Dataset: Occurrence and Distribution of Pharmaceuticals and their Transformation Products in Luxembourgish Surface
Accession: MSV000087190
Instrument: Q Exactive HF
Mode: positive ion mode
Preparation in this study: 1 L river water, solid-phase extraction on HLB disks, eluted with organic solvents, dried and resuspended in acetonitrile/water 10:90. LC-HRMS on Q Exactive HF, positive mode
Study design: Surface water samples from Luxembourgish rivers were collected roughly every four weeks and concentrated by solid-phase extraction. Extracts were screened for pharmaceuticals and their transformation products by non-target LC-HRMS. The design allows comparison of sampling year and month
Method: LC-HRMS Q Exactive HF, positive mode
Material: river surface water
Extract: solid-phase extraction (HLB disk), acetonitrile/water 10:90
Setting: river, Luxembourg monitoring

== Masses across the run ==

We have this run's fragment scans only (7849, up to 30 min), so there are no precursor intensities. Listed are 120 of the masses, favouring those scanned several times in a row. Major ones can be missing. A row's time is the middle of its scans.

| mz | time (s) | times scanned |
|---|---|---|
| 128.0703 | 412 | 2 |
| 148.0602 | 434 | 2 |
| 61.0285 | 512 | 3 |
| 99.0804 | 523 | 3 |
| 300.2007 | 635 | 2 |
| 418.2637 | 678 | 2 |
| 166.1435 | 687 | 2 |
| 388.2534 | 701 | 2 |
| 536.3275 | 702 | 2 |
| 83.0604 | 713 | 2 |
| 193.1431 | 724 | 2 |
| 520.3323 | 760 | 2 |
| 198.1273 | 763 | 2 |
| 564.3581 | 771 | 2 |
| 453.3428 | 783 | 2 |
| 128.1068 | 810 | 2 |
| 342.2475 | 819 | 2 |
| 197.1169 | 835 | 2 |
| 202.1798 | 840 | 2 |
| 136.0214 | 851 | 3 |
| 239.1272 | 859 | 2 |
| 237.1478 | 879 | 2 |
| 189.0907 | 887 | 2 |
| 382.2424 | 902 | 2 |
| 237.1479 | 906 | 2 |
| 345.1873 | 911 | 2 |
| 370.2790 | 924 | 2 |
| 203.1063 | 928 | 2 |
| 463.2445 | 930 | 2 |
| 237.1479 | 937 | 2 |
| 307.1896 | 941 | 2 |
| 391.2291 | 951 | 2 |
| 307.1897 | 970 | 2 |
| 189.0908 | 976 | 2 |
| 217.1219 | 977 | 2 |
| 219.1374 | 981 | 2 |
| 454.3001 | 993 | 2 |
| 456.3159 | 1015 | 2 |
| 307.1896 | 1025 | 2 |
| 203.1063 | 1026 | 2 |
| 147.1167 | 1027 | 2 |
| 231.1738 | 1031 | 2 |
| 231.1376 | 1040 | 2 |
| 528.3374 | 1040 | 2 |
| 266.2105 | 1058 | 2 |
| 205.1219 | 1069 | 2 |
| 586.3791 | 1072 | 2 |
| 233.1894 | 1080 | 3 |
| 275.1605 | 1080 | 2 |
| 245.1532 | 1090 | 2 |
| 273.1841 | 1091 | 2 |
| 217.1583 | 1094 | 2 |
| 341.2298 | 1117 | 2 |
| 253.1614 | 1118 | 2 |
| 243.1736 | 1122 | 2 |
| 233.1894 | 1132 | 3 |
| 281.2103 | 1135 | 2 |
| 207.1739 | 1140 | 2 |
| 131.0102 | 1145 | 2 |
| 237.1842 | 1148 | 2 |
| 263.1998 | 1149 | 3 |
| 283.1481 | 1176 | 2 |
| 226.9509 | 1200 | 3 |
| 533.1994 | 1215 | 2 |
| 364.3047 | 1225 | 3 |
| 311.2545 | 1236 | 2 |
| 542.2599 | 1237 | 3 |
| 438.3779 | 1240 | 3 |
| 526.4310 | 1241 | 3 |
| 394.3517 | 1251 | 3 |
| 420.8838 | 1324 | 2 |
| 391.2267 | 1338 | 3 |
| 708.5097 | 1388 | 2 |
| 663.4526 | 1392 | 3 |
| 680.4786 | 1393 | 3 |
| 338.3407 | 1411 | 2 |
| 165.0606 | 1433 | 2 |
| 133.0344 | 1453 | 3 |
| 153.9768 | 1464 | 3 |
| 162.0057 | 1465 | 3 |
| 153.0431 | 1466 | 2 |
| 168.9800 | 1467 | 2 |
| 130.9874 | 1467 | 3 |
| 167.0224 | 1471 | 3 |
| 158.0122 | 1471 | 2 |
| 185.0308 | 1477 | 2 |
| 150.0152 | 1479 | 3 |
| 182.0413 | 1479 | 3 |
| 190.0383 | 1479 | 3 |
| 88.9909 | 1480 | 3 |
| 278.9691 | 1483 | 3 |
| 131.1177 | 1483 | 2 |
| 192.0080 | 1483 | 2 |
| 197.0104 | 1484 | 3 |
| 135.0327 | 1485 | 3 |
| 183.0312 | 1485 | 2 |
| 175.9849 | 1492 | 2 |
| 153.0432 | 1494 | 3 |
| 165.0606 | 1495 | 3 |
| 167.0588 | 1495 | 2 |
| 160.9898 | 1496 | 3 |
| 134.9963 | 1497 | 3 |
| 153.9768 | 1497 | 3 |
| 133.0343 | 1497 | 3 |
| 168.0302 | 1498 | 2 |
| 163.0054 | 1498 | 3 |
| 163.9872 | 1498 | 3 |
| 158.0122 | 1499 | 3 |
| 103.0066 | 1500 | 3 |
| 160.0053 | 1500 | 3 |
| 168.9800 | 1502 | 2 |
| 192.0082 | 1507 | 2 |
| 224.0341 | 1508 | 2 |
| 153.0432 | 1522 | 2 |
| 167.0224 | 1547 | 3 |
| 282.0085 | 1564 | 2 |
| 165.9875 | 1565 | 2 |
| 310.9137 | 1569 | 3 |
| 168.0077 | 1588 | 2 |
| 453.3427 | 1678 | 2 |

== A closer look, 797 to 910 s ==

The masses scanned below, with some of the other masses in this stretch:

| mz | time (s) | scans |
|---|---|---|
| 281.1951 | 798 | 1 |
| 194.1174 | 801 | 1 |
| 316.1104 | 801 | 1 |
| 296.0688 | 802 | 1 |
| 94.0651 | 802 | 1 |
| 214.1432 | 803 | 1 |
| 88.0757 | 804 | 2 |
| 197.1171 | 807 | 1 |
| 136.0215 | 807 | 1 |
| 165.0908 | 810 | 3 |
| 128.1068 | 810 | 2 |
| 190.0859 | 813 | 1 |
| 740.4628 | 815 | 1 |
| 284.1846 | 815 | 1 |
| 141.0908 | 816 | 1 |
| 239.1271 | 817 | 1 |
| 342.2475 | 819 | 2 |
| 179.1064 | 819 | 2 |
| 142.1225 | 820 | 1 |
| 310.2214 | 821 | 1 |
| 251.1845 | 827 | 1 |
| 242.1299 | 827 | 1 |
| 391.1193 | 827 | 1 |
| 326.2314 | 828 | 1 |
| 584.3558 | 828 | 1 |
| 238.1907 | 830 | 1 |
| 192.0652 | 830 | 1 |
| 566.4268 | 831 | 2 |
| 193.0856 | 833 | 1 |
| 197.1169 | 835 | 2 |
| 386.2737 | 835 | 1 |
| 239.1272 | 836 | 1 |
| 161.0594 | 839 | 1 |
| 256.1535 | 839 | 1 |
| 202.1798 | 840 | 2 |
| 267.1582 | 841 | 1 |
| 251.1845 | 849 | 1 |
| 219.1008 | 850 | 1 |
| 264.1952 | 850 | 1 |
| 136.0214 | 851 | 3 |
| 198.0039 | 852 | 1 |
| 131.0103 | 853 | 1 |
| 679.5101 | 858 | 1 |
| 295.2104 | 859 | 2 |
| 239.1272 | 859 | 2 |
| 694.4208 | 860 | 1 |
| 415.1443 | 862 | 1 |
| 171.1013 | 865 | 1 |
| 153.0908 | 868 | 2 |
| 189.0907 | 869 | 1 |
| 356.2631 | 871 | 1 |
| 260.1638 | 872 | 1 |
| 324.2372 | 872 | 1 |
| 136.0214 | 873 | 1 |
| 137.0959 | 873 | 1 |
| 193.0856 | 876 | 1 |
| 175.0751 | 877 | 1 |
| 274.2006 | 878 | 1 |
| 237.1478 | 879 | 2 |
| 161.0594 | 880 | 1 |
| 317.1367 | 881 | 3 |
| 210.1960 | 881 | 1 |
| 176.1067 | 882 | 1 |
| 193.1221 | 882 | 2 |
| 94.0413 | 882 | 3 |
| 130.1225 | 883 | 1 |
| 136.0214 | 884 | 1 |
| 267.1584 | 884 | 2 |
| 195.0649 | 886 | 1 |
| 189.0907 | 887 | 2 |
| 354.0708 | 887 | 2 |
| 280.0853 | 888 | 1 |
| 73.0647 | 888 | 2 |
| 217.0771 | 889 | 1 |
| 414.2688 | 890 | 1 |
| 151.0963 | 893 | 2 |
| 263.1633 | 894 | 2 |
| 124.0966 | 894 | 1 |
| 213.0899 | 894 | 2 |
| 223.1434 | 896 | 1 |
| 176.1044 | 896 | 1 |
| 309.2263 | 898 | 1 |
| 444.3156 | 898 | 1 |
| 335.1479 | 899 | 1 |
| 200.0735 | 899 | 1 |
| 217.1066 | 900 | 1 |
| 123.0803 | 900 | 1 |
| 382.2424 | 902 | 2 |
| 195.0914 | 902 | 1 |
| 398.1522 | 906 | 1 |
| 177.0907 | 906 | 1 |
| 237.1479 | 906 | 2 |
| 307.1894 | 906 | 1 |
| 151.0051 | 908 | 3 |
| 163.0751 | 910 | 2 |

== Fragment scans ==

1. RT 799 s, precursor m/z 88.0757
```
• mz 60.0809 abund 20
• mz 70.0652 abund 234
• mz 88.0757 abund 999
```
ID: Likely formula C4H9NO ([M+H]+, ion C4H10NO+). Estimated probability 0.97.
Structure candidates for C4H9NO [M+H]+, most likely first:
  22% Morpholine, C1COCCN1
  6% 2-(1-Aziridinyl)ethanol, OCCN1CC1
  72% not listed
Annotated peaks:
  60.0809 C3H10N+ (loss of CO)
  70.0652 C4H8N+ (loss of H2O)
  88.0757 precursor

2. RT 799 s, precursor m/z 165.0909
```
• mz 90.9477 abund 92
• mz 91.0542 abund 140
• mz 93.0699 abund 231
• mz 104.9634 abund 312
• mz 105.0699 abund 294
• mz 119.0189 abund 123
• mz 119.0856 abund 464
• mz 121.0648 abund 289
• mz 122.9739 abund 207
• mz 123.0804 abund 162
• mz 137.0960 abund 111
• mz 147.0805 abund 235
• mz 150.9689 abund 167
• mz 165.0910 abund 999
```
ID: Composition C10H13O2+; not identified further. Estimated probability 1.00.
Structure candidates for C10H12O2 [M+H]+, most likely first:
  21% Duroquinone, CC1=C(C)C(=O)C(C)=C(C)C1=O
  7% CC1=C2CCC(C)C=C2OC1=O
  7% tricyclo[4.2.2.01,6]decane-2,7-dione, O=C1CC23CCC12CCCC3=O
  3% 2,6,6-trimethyl-3-oxocyclohexa-1,4-diene-1-carbaldehyde, CC1=C(C=O)C(C)(C)C=CC1=O
  62% not listed
Annotated peaks:
  91.0542 C7H7+ (loss of C3H6O2)
  93.0699 C7H9+ (loss of C3H4O2)
  105.0699 C8H9+ (loss of C2H4O2)
  119.0856 C9H11+ (loss of CH2O2)
  121.0648 C8H9O+ (loss of C2H4O)
  123.0804 C8H11O+ (loss of C2H2O)
  137.0960 C9H13O+ (loss of CO)
  147.0805 C10H11O+ (loss of H2O)
  165.0910 precursor

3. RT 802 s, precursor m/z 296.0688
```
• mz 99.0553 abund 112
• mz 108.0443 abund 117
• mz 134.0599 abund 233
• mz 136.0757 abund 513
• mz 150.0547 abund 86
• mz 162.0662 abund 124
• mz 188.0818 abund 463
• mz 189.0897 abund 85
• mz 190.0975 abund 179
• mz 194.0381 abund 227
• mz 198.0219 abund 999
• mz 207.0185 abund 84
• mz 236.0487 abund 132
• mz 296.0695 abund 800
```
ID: Level 2: Acetyl-sulfamethoxazole | C12H13N3O4S | [M+H]+ | CC(=O)Nc1ccc(S(=O)(=O)Nc2cc(C)on2)cc1.
Annotated peaks:
  99.0553 C4H7N2O+
  108.0443 C6H6NO+
  134.0599 C8H8NO+
  136.0757 C8H10NO+
  150.0547 C8H8NO2+
  162.0662 C8H8N3O+
  188.0818 C10H10N3O+
  190.0975 C10H12N3O+
  194.0381 C8H8N3OS+
  198.0219 C8H8NO3S+ (loss of C4H6N2O)
  236.0487 C10H10N3O2S+ (loss of C2H4O2)
  296.0695 precursor

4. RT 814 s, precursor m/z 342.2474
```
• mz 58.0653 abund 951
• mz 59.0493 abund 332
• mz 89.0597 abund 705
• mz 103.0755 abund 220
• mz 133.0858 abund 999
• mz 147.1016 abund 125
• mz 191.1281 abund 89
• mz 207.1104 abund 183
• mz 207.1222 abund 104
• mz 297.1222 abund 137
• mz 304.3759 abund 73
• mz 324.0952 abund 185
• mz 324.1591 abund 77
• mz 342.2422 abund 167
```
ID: Composition C15H36NO7+; not identified further. Estimated probability 0.91.
Annotated peaks:
  59.0493 C3H7O+
  89.0597 C4H9O2+
  103.0755 C5H11O2+
  133.0858 C6H13O3+
  147.1016 C7H15O3+

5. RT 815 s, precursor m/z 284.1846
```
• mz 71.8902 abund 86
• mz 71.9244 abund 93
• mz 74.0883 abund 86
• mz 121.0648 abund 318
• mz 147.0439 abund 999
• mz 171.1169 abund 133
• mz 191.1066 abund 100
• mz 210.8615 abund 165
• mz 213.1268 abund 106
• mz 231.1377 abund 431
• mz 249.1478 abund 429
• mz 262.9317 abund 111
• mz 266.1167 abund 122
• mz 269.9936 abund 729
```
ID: Ion formula probably C15H26NO4+. Estimated probability 0.83.
Structure candidates for C15H22O4 [M+NH4]+, most likely first:
  9% Pulchellin, C=C1C(=O)OC2CC(C)C3C(O)CC(O)C3(C)CC12
  6% Mukaadial, CC1(C)CCCC2(C)C1C(O)C=C(C=O)C2(O)C=O
  4% C=C1C(=O)OC2C1CCC(C)(O)C1CCC(C)(O)C21
  81% not listed
Annotated peaks:
  121.0648 C8H9O+
  147.0439 C9H7O2+
  171.1169 C13H15+
  191.1066 C12H15O2+
  213.1268 C15H17O+
  231.1377 C15H19O2+ (loss of 2 H2O + NH3)
  249.1478 C15H21O3+ (loss of H2O + NH3)

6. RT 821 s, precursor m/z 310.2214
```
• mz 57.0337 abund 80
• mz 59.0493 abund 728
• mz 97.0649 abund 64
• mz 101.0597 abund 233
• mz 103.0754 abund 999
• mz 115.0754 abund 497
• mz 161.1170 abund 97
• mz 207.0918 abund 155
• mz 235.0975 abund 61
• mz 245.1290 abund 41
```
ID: Likely formula C14H28O6 ([M+NH4]+, ion C14H32NO6+). Estimated probability 0.95.
Annotated peaks:
  57.0337 C3H5O+
  59.0493 C3H7O+
  97.0649 C6H9O+
  101.0597 C5H9O2+
  103.0754 C5H11O2+
  115.0754 C6H11O2+
  161.1170 C8H17O3+

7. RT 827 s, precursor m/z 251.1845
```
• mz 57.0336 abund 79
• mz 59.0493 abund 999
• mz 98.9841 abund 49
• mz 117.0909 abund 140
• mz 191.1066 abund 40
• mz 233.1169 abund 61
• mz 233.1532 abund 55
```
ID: Likely formula C12H26O5 ([M+H]+, ion C12H27O5+). Estimated probability 0.93.
Structure candidates for C12H26O5 [M+H]+, most likely first:
  54% Tetrapropylene glycol, CC(O)COC(C)COC(C)COC(C)CO
  7% CC(O)COCC(C)OC(C)COCC(C)O
  6% 1-[2-[2-(2-hydroxypropoxy)propoxy]propoxy]propan-2-ol, CC(O)COCC(C)OCC(C)OCC(C)O
  4% 3-[3-[3-(3-hydroxypropoxy)propoxy]propoxy]propan-1-ol, OCCCOCCCOCCCOCCCO
  29% not listed
Annotated peaks:
  57.0336 C3H5O+
  59.0493 C3H7O+
  117.0909 C6H13O2+

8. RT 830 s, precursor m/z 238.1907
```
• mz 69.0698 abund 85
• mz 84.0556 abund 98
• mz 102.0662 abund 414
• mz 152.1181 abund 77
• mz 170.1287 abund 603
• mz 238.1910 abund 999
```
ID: Likely formula C13H23N3O ([M+H]+, ion C13H24N3O+). Estimated probability 0.95.
Annotated peaks:
  69.0698 C5H9+
  84.0556 C3H6N3+
  102.0662 C3H8N3O+
  152.1181 C8H14N3+ (loss of C5H10O)
  170.1287 C8H16N3O+ (loss of C5H8)
  238.1910 precursor

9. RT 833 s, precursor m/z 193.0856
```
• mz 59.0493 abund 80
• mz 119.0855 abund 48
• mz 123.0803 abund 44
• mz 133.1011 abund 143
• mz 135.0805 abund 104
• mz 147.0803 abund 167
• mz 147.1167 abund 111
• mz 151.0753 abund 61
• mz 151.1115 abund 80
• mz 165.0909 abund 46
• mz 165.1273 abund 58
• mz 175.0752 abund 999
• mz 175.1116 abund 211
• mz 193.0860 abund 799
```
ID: Composition C11H13O3+; not identified further. Estimated probability 1.00.
Annotated peaks:
  59.0493 C3H7O+
  119.0855 C9H11+ (loss of C2H2O3)
  123.0803 C8H11O+ (loss of C3H2O2)
  135.0805 C9H11O+ (loss of C2H2O2)
  147.0803 C10H11O+ (loss of CH2O2)
  151.0753 C9H11O2+ (loss of C2H2O)
  165.0909 C10H13O2+ (loss of CO)
  175.0752 C11H11O2+ (loss of H2O)
  193.0860 precursor

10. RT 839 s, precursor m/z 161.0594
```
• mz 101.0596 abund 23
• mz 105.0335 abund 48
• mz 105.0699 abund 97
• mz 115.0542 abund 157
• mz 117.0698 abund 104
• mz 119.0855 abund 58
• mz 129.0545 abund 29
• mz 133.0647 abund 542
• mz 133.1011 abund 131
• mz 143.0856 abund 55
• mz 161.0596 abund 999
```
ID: Composition C10H9O2+; not identified further. Estimated probability 1.00.
Annotated peaks:
  105.0335 C7H5O+ (loss of C3H4O)
  105.0699 C8H9+ (loss of C2O2)
  115.0542 C9H7+ (loss of CH2O2)
  117.0698 C9H9+ (loss of CO2)
  133.0647 C9H9O+ (loss of CO)
  161.0596 precursor

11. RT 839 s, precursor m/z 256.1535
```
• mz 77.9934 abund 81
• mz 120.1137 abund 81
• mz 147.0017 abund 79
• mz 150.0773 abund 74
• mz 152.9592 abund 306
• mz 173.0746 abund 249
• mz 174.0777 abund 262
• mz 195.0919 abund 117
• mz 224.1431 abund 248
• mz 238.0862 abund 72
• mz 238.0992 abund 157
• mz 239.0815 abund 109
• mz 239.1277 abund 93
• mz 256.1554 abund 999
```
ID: Ion formula probably C13H22NO4+. A better scan would help confirm this.

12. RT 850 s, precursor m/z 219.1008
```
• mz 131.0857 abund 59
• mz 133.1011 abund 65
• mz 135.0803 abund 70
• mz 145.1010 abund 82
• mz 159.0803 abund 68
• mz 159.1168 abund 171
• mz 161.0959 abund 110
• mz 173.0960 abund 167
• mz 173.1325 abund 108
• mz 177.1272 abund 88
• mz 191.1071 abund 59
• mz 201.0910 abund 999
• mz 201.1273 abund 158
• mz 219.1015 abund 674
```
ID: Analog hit: Terrecyclic Acid | C=C1C(=O)CC2C3CCC(C(=O)O)C12CC3(C)C | [M+H]+ | delta -30.0470 | -C2H6. Likely C13H14O3, observed as [M+H]+. The link is tentative.
Annotated peaks:
  131.0857 C10H11+ (loss of C3H4O3)
  133.1011 C10H13+ (loss of C3H2O3)
  145.1010 C11H13+ (loss of C2H2O3)
  159.0803 C11H11O+ (loss of C2H4O2)
  161.0959 C11H13O+ (loss of C2H2O2)
  173.0960 C12H13O+ (loss of CH2O2)
  191.1071 C12H15O2+ (loss of CO)
  201.0910 C13H13O2+ (loss of H2O)
  219.1015 precursor

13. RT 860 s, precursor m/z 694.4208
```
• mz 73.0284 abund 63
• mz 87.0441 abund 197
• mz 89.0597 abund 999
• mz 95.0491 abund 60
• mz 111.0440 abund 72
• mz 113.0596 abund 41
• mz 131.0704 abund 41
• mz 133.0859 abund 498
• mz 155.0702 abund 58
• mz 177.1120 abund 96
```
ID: Ion formula probably C30H64NO16+. Estimated probability 0.57.
Structure candidates for C30H60O16 [M+NH4]+, most likely first:
  12% OCCOCCOCCOCCOCCOCCOCCOC=COCCOCCOCCOCCOCCOCCOCCO (in silico)
  88% not listed
Annotated peaks:
  73.0284 C3H5O2+
  87.0441 C4H7O2+
  89.0597 C4H9O2+
  95.0491 C6H7O+
  111.0440 C6H7O2+
  113.0596 C6H9O2+
  131.0704 C6H11O3+
  133.0859 C6H13O3+
  155.0702 C8H11O3+
  177.1120 C8H17O4+

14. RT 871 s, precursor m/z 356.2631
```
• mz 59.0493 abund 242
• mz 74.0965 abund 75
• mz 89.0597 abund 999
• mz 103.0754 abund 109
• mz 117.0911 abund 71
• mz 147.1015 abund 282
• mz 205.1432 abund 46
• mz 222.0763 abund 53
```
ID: Likely formula C16H34O7 ([M+NH4]+, ion C16H38NO7+). Estimated probability 0.97.
Structure candidates for C16H34O7 [M+NH4]+, most likely first:
  35% CC(O)COC(C)COC(C)COC(C)COCCOCCO
  13% CC(CO)OCC(C)OCC(C)OCC(C)OCCOCCO (in silico)
  4% CC(COCCO)OCC(C)OCC(C)OCC(C)OCCO
  48% not listed
Annotated peaks:
  59.0493 C3H7O+
  89.0597 C4H9O2+
  103.0754 C5H11O2+
  117.0911 C6H13O2+
  147.1015 C7H15O3+

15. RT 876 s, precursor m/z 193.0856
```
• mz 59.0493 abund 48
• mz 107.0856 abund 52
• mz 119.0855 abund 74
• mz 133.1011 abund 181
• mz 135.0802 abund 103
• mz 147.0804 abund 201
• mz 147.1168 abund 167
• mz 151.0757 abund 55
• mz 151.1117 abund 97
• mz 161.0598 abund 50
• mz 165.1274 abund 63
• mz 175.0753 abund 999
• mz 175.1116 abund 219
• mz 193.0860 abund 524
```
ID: Composition C11H13O3+; not identified further. Estimated probability 1.00.
Annotated peaks:
  59.0493 C3H7O+
  107.0856 C8H11+ (loss of C3H2O3)
  119.0855 C9H11+ (loss of C2H2O3)
  135.0802 C9H11O+ (loss of C2H2O2)
  147.0804 C10H11O+ (loss of CH2O2)
  151.0757 C9H11O2+ (loss of C2H2O)
  161.0598 C10H9O2+ (loss of CH4O)
  175.0753 C11H11O2+ (loss of H2O)
  193.0860 precursor

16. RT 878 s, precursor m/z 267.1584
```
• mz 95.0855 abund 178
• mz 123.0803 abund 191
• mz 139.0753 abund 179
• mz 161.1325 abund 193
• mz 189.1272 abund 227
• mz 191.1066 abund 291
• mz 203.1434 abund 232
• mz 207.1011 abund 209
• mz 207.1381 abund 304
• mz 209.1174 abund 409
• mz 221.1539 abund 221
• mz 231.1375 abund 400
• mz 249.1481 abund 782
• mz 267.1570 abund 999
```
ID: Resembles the [M+H]+ spectrum of parthenolide (C=C1C(=O)OC2C1CCC(C)=CCCC1(C)OC21, m/z 249.1485); the precursor differs by +H2O. Ion formula C15H23O4+. The formula is firmer than the structure.
Annotated peaks:
  95.0855 C7H11+
  123.0803 C8H11O+
  139.0753 C8H11O2+
  161.1325 C12H17+
  189.1272 C13H17O+ (loss of C2H6O3)
  191.1066 C12H15O2+ (loss of C3H8O2)
  203.1434 C14H19O+ (loss of CH2O2 + H2O)
  207.1011 C12H15O3+ (loss of C3H8O)
  207.1381 C13H19O2+ (loss of C2H4O2)
  209.1174 C12H17O3+ (loss of C3H6O)
  221.1539 C14H21O2+ (loss of CH2O2)
  231.1375 C15H19O2+ (loss of 2 H2O)
  249.1481 C15H21O3+ (loss of H2O)
  267.1570 precursor

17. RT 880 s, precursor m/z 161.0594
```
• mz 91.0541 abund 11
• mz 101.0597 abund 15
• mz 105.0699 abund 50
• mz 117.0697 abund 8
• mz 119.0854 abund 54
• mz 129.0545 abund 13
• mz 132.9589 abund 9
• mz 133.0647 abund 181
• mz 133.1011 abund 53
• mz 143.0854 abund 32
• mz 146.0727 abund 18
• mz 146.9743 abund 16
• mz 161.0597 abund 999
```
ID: Composition C10H9O2+; not identified further. Estimated probability 1.00.
Annotated peaks:
  91.0541 C7H7+ (loss of C3H2O2)
  105.0699 C8H9+ (loss of C2O2)
  117.0697 C9H9+ (loss of CO2)
  133.0647 C9H9O+ (loss of CO)
  161.0597 precursor

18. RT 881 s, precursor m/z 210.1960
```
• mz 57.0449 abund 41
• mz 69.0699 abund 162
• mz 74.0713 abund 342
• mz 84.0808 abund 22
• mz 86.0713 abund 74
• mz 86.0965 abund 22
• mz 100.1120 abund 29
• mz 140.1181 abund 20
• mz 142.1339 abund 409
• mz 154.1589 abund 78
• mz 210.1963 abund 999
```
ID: Likely formula C12H23N3 ([M+H]+, ion C12H24N3+). Estimated probability 0.97.
Structure candidates for C12H23N3 [M+H]+, most likely first:
  13% CC(C)=CCNC(=N)N(C)CC=C(C)C (in silico)
  87% not listed
Annotated peaks:
  57.0449 C2H5N2+
  69.0699 C5H9+
  84.0808 C5H10N+
  86.0713 C3H8N3+
  86.0965 C5H12N+
  100.1120 C6H14N+
  140.1181 C7H14N3+ (loss of C5H10)
  142.1339 C7H16N3+ (loss of C5H8)
  154.1589 C10H20N+ (loss of C2H4N2)
  210.1963 precursor

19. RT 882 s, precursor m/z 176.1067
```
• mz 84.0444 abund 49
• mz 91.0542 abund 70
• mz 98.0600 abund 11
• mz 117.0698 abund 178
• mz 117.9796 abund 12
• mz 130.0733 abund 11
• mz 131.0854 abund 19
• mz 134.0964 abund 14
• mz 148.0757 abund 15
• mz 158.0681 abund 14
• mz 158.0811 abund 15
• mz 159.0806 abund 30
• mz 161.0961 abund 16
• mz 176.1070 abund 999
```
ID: Likely formula C11H13NO ([M+H]+, ion C11H14NO+). Estimated probability 0.90.
Structure candidates, most likely first:
  20% O=C1CCC(Cc2ccccc2)N1 as [M+H]+
  3% 4-amino-5-phenylpentanoic acid, NC(CCC(=O)O)Cc1ccccc1 as [M+H-H2O]+
  77% not listed
Annotated peaks:
  84.0444 C4H6NO+ (loss of C7H8)
  91.0542 C7H7+ (loss of C4H7NO)
  98.0600 C5H8NO+ (loss of C6H6)
  117.0698 C9H9+ (loss of C2H5NO)
  131.0854 C10H11+ (loss of CH3NO)
  134.0964 C9H12N+ (loss of C2H2O)
  148.0757 C9H10NO+ (loss of C2H4)
  159.0806 C11H11O+ (loss of NH3)
  176.1070 precursor

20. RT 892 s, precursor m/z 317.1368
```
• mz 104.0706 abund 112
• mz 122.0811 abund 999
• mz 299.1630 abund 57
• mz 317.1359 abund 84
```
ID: Ion formula probably C16H22NaO5+. The call may need more than this one scan. Some main peaks are unassigned, so the spectrum may be mixed.

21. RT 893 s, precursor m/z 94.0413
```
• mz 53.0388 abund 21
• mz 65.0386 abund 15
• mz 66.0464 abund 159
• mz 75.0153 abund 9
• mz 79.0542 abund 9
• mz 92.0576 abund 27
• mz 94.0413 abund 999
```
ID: Losses from the precursor: CO to 66.0464. Fragments with one fitting formula: 65.0386 C5H5+, 53.0388 C4H5+.

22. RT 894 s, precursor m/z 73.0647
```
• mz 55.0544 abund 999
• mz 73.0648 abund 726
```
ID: Likely formula C4H8O ([M+H]+, ion C4H9O+). Estimated probability 0.95.
Structure candidates for C4H8O [M+H]+, most likely first:
  47% Butanone, CCC(C)=O
  11% 2-methylpropanal, CC(C)C=O
  42% not listed
Annotated peaks:
  55.0544 C4H7+ (loss of H2O)
  73.0648 precursor

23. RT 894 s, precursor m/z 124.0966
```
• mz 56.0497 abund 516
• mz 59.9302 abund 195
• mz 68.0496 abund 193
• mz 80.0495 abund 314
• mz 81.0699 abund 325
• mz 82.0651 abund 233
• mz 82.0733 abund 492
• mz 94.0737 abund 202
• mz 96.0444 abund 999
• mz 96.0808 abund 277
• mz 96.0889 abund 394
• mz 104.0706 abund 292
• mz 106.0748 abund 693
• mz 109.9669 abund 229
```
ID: Ion formula probably C4H14NO3+. A better scan would help confirm this.

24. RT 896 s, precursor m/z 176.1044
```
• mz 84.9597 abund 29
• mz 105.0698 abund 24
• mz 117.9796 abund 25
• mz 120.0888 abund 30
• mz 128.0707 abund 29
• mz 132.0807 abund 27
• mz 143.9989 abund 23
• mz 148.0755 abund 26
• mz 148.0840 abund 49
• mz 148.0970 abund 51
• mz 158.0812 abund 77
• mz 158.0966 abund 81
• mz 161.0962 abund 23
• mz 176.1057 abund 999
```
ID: Ion formula probably C9H15NNaO+. Another ion of the same compound would help confirm this.

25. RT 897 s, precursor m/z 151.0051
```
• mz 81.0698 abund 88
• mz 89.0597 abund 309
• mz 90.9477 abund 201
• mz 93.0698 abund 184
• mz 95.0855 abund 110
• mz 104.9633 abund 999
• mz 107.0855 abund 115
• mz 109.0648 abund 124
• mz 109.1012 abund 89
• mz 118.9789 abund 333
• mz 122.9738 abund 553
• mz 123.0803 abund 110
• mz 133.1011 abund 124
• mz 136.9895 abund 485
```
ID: Likely inorganic or metal-containing ion. Estimated probability 0.80.

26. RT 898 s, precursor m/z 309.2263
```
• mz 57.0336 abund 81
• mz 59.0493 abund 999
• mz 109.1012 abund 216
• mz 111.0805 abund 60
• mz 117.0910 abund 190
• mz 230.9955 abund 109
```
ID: Ion formula probably C15H33O6+. Estimated probability 0.70.
Annotated peaks:
  57.0336 C3H5O+
  59.0493 C3H7O+
  109.1012 C8H13+
  111.0805 C7H11O+
  117.0910 C6H13O2+

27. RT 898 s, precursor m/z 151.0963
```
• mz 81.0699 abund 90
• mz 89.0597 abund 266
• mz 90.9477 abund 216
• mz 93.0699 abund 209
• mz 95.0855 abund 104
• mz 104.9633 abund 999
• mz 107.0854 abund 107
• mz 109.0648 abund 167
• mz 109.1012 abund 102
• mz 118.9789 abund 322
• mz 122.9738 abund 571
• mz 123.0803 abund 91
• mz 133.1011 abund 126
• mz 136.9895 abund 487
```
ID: Likely formula C6H14O4 ([M+H]+, ion C6H15O4+). Some main peaks are unassigned, so the spectrum may be mixed.

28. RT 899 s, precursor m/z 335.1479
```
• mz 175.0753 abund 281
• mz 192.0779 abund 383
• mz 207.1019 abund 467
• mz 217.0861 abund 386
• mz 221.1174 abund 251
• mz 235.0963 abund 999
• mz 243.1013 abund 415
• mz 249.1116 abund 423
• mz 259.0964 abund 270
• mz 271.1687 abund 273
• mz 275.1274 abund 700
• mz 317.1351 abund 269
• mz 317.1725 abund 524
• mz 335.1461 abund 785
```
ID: Ion formula probably C18H23O6+. Estimated probability 0.82.
Annotated peaks:
  175.0753 C11H11O2+
  192.0779 C11H12O3+•
  207.1019 C12H15O3+
  217.0861 C13H13O3+
  221.1174 C13H17O3+
  235.0963 C13H15O4+
  243.1013 C15H15O3+ (loss of C3H8O3)
  249.1116 C14H17O4+ (loss of C4H6O2)
  259.0964 C15H15O4+ (loss of C3H8O2)
  275.1274 C16H19O4+ (loss of C2H4O2)
  335.1461 precursor

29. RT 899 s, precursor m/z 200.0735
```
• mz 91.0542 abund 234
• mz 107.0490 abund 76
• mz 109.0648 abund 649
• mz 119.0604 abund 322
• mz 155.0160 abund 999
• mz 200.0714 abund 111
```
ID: Composition C9H14NO2S+; not identified further. Estimated probability 1.00. Class: Benzene and substituted derivatives.
Annotated peaks:
  91.0542 C7H7+
  107.0490 C7H7O+ (loss of C2H7NOS)
  109.0648 C7H9O+ (loss of C2H5NOS)
  155.0160 C7H7O2S+ (loss of C2H7N)

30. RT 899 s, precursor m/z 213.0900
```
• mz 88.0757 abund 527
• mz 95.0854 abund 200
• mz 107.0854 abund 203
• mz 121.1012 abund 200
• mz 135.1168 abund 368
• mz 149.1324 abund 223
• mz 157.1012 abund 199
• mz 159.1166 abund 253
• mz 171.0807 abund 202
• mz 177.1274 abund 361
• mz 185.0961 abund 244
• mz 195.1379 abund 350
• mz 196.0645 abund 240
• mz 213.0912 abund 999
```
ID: Ion formula probably C14H13O2+. The call may need more than this one scan.

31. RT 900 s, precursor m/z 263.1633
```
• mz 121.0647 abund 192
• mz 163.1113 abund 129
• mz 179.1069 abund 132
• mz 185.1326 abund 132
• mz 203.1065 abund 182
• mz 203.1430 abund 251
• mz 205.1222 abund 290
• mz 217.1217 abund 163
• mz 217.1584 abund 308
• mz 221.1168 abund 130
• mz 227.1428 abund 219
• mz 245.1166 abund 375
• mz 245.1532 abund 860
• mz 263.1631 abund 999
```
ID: Likely formula C16H22O3 ([M+H]+, ion C16H23O3+). Estimated probability 0.85.
Structure candidates for C16H24O4 [M+H-H2O]+, most likely first:
  14% CC1CCCC=CC2CC(O)CC2C(O)C=CC(=O)O1
  86% not listed
Annotated peaks:
  121.0647 C8H9O+
  163.1113 C11H15O+
  179.1069 C11H15O2+ (loss of C5H8O)
  185.1326 C14H17+ (loss of C2H6O3)
  203.1065 C13H15O2+ (loss of C3H8O)
  203.1430 C14H19O+ (loss of C2H4O2)
  205.1222 C13H17O2+ (loss of C3H6O)
  217.1217 C14H17O2+ (loss of C2H6O)
  217.1584 C15H21O+ (loss of CH2O2)
  221.1168 C13H17O3+ (loss of C3H6)
  227.1428 C16H19O+ (loss of 2 H2O)
  245.1532 C16H21O2+ (loss of H2O)
  263.1631 precursor

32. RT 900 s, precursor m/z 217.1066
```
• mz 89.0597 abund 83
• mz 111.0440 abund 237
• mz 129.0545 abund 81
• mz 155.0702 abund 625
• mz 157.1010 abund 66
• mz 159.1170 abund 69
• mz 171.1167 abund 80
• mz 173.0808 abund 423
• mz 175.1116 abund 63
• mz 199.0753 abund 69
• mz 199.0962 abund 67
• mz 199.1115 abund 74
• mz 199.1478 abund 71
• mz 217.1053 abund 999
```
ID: Losses from the precursor: H2O to 199.0962. Ranked ion formulas (unconfirmed): C10H17O5+ 0.83. The first would be C10H16O5 as [M+H]+. Assuming C10H17O5+: fragments: 199.0962 C10H15O4+, 173.0808 C8H13O4+, 155.0702 C8H11O3+, 129.0545 C6H9O3+, 111.0440 C6H7O2+, 89.0597 C4H9O2+.

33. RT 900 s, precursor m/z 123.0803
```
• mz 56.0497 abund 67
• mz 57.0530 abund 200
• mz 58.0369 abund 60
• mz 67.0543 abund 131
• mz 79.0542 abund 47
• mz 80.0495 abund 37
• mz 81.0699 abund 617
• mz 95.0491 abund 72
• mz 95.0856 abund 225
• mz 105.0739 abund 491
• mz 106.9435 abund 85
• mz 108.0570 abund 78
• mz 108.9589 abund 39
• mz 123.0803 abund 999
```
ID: Likely formula C8H10O ([M+H]+, ion C8H11O+). A better scan would help confirm this. Estimated probability 0.93.
Structure candidates for C8H10O [M+H]+, most likely first:
  5% 4-Ethylphenol, CCc1ccc(O)cc1
  4% 2-Methylbenzyl alcohol, Cc1ccccc1CO
  3% 2-Ethylphenol, CCc1ccccc1O
  88% not listed
Annotated peaks:
  67.0543 C5H7+ (loss of C3H4O)
  79.0542 C6H7+ (loss of C2H4O)
  81.0699 C6H9+ (loss of C2H2O)
  95.0491 C6H7O+ (loss of C2H4)
  95.0856 C7H11+ (loss of CO)
  108.0570 C7H8O+•
  123.0803 precursor

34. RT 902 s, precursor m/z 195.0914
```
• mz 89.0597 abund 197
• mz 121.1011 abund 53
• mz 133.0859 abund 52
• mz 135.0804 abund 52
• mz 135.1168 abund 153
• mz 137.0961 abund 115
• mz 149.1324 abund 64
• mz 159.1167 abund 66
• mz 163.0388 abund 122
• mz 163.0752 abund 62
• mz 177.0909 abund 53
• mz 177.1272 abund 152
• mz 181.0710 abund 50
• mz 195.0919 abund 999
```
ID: Fragments with one fitting formula: 89.0597 C4H9O2+.

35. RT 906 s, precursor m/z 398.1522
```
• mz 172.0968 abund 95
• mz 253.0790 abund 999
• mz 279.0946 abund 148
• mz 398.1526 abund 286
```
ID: Likely O=C(O)COCCN1CCN(C2=Nc3ccccc3Sc3ccccc32)CC1 (C21H23N3O3S, [M+H]+). Estimated probability 0.74.
Structure candidates for C21H23N3O3S [M+H]+, most likely first:
  74% O=C(O)COCCN1CCN(C2=Nc3ccccc3Sc3ccccc32)CC1
  26% not listed
Annotated peaks:
  172.0968 C8H14NO3+
  253.0790 C15H13N2S+
  279.0946 C17H15N2S+
  398.1526 precursor

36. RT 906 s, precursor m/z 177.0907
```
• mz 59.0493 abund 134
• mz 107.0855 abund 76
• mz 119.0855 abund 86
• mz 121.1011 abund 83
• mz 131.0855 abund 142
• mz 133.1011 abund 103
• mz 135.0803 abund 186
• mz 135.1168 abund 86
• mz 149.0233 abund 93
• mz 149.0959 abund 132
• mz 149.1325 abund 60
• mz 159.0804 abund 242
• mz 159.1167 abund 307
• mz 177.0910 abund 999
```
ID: Composition C11H13O2+; not identified further. Estimated probability 1.00.
Annotated peaks:
  59.0493 C3H7O+
  107.0855 C8H11+ (loss of C3H2O2)
  119.0855 C9H11+ (loss of C2H2O2)
  121.1011 C9H13+ (loss of C2O2)
  131.0855 C10H11+ (loss of CH2O2)
  133.1011 C10H13+ (loss of CO2)
  135.0803 C9H11O+ (loss of C2H2O)
  149.0959 C10H13O+ (loss of CO)
  159.0804 C11H11O+ (loss of H2O)
  177.0910 precursor

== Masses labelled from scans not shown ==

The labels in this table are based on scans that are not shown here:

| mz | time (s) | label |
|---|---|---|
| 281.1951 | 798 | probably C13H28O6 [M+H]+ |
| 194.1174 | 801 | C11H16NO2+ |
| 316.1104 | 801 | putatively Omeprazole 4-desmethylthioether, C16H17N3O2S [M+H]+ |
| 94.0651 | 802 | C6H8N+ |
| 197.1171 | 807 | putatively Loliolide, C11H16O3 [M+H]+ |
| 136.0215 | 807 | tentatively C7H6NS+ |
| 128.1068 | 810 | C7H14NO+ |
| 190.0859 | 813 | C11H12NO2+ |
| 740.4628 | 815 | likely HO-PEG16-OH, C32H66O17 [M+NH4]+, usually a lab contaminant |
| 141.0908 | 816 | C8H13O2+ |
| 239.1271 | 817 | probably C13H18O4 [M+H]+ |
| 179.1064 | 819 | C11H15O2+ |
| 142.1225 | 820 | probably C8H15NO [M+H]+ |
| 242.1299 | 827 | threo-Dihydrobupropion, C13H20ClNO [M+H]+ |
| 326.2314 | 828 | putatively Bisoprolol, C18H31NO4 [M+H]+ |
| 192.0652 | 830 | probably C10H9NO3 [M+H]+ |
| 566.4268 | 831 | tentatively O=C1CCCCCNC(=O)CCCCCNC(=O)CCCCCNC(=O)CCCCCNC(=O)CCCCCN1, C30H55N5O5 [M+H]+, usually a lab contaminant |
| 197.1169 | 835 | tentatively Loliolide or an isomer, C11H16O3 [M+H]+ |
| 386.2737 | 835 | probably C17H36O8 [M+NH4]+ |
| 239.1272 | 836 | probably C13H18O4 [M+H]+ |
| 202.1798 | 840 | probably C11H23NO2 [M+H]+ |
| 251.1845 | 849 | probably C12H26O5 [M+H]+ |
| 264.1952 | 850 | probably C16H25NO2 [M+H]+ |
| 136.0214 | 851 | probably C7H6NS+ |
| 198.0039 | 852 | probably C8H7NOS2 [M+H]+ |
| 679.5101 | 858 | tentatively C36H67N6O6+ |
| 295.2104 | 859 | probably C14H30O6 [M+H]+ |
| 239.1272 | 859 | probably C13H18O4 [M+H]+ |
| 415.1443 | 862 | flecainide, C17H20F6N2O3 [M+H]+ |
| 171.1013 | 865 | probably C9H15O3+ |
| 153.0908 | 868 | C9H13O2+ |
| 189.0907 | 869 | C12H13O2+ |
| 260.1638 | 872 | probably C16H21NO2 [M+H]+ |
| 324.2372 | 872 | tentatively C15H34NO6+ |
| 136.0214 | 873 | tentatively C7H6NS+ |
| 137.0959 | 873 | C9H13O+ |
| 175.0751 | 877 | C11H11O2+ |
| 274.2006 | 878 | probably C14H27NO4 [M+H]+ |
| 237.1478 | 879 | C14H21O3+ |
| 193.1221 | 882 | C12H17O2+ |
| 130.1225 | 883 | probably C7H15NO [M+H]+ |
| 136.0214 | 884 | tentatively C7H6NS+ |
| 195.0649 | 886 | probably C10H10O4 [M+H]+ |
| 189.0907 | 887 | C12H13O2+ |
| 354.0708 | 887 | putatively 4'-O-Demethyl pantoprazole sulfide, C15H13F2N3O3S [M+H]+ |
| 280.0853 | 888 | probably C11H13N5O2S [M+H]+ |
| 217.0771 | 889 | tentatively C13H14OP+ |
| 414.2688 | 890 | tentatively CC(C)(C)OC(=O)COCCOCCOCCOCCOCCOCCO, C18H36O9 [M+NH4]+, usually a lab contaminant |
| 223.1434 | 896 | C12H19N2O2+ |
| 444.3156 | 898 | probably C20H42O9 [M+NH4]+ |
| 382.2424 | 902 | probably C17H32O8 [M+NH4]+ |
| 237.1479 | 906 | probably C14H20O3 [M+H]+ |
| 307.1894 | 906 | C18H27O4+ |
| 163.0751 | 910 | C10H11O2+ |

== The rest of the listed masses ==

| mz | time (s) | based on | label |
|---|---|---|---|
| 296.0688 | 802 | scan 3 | putatively Acetyl-sulfamethoxazole, C12H13N3O4S [M+H]+ |
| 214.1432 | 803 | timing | probably [M+NH4]+ of the molecule that gives 197.1171 (putatively Loliolide) |
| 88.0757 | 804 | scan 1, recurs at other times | probably C4H9NO [M+H]+ (perhaps background, or a peak's tail) |
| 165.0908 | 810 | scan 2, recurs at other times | C10H13O2+ (perhaps background, or a peak's tail) |
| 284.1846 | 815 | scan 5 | tentatively C15H26NO4+ |
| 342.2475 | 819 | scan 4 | C15H36NO7+ |
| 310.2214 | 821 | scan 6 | probably C14H28O6 [M+NH4]+ |
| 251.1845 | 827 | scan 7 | probably C12H26O5 [M+H]+ |
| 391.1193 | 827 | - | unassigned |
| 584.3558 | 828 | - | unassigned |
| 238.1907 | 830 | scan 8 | probably C13H23N3O [M+H]+ |
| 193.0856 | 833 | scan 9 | C11H13O3+ |
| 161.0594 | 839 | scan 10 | C10H9O2+ |
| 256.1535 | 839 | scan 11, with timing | probably [M+NH4]+ of the molecule that gives 239.1272 (C13H18O4) |
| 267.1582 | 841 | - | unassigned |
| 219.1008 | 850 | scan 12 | probably C13H14O3 [M+H]+ |
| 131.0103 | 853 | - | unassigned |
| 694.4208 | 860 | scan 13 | tentatively C30H64NO16+ |
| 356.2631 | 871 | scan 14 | probably C16H34O7 [M+NH4]+ |
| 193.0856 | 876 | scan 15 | C11H13O3+ |
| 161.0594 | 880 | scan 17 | C10H9O2+ |
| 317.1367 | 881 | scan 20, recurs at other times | tentatively C16H22NaO5+ (the spectrum may be mixed) (perhaps background, or a peak's tail) |
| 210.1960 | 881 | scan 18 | probably C12H23N3 [M+H]+ |
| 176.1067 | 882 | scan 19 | probably C11H13NO [M+H]+ |
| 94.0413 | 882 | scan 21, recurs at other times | unassigned (perhaps background, or a peak's tail) |
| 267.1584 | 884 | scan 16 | C15H23O4+ |
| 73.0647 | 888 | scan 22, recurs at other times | probably C4H8O [M+H]+ (perhaps background, or a peak's tail) |
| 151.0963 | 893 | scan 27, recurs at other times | probably C6H14O4 [M+H]+ (the spectrum may be mixed) (perhaps background, or a peak's tail) |
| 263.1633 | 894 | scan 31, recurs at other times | probably C16H22O3 [M+H]+ (perhaps background, or a peak's tail) |
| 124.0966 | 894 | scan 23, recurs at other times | tentatively C4H14NO3+ (perhaps background, or a peak's tail) |
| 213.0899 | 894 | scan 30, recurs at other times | tentatively C14H13O2+ (perhaps background, or a peak's tail) |
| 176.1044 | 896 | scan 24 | tentatively C9H15NNaO+ |
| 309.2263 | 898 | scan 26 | tentatively C15H33O6+ |
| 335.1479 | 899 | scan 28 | tentatively C18H23O6+ |
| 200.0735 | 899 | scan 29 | C9H14NO2S+ |
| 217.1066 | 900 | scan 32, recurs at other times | unassigned (perhaps background, or a peak's tail) |
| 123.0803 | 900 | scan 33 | probably C8H10O [M+H]+ |
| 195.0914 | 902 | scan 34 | unassigned |
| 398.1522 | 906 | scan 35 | likely O=C(O)COCCN1CCN(C2=Nc3ccccc3Sc3ccccc32)CC1, C21H23N3O3S [M+H]+ |
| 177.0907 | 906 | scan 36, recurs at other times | C11H13O2+ (perhaps background, or a peak's tail) |
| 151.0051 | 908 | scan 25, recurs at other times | probably an inorganic or metal-containing ion (perhaps background, or a peak's tail) |

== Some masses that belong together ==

- At 807 s, 2 masses probably come from one molecule, putatively Loliolide (C11H16O3): 197.1171 [M+H]+ and 214.1432 [M+NH4]+.
- At 836 s, 2 masses probably come from one molecule, C13H18O4: 239.1272 [M+H]+ and 256.1535 [M+NH4]+.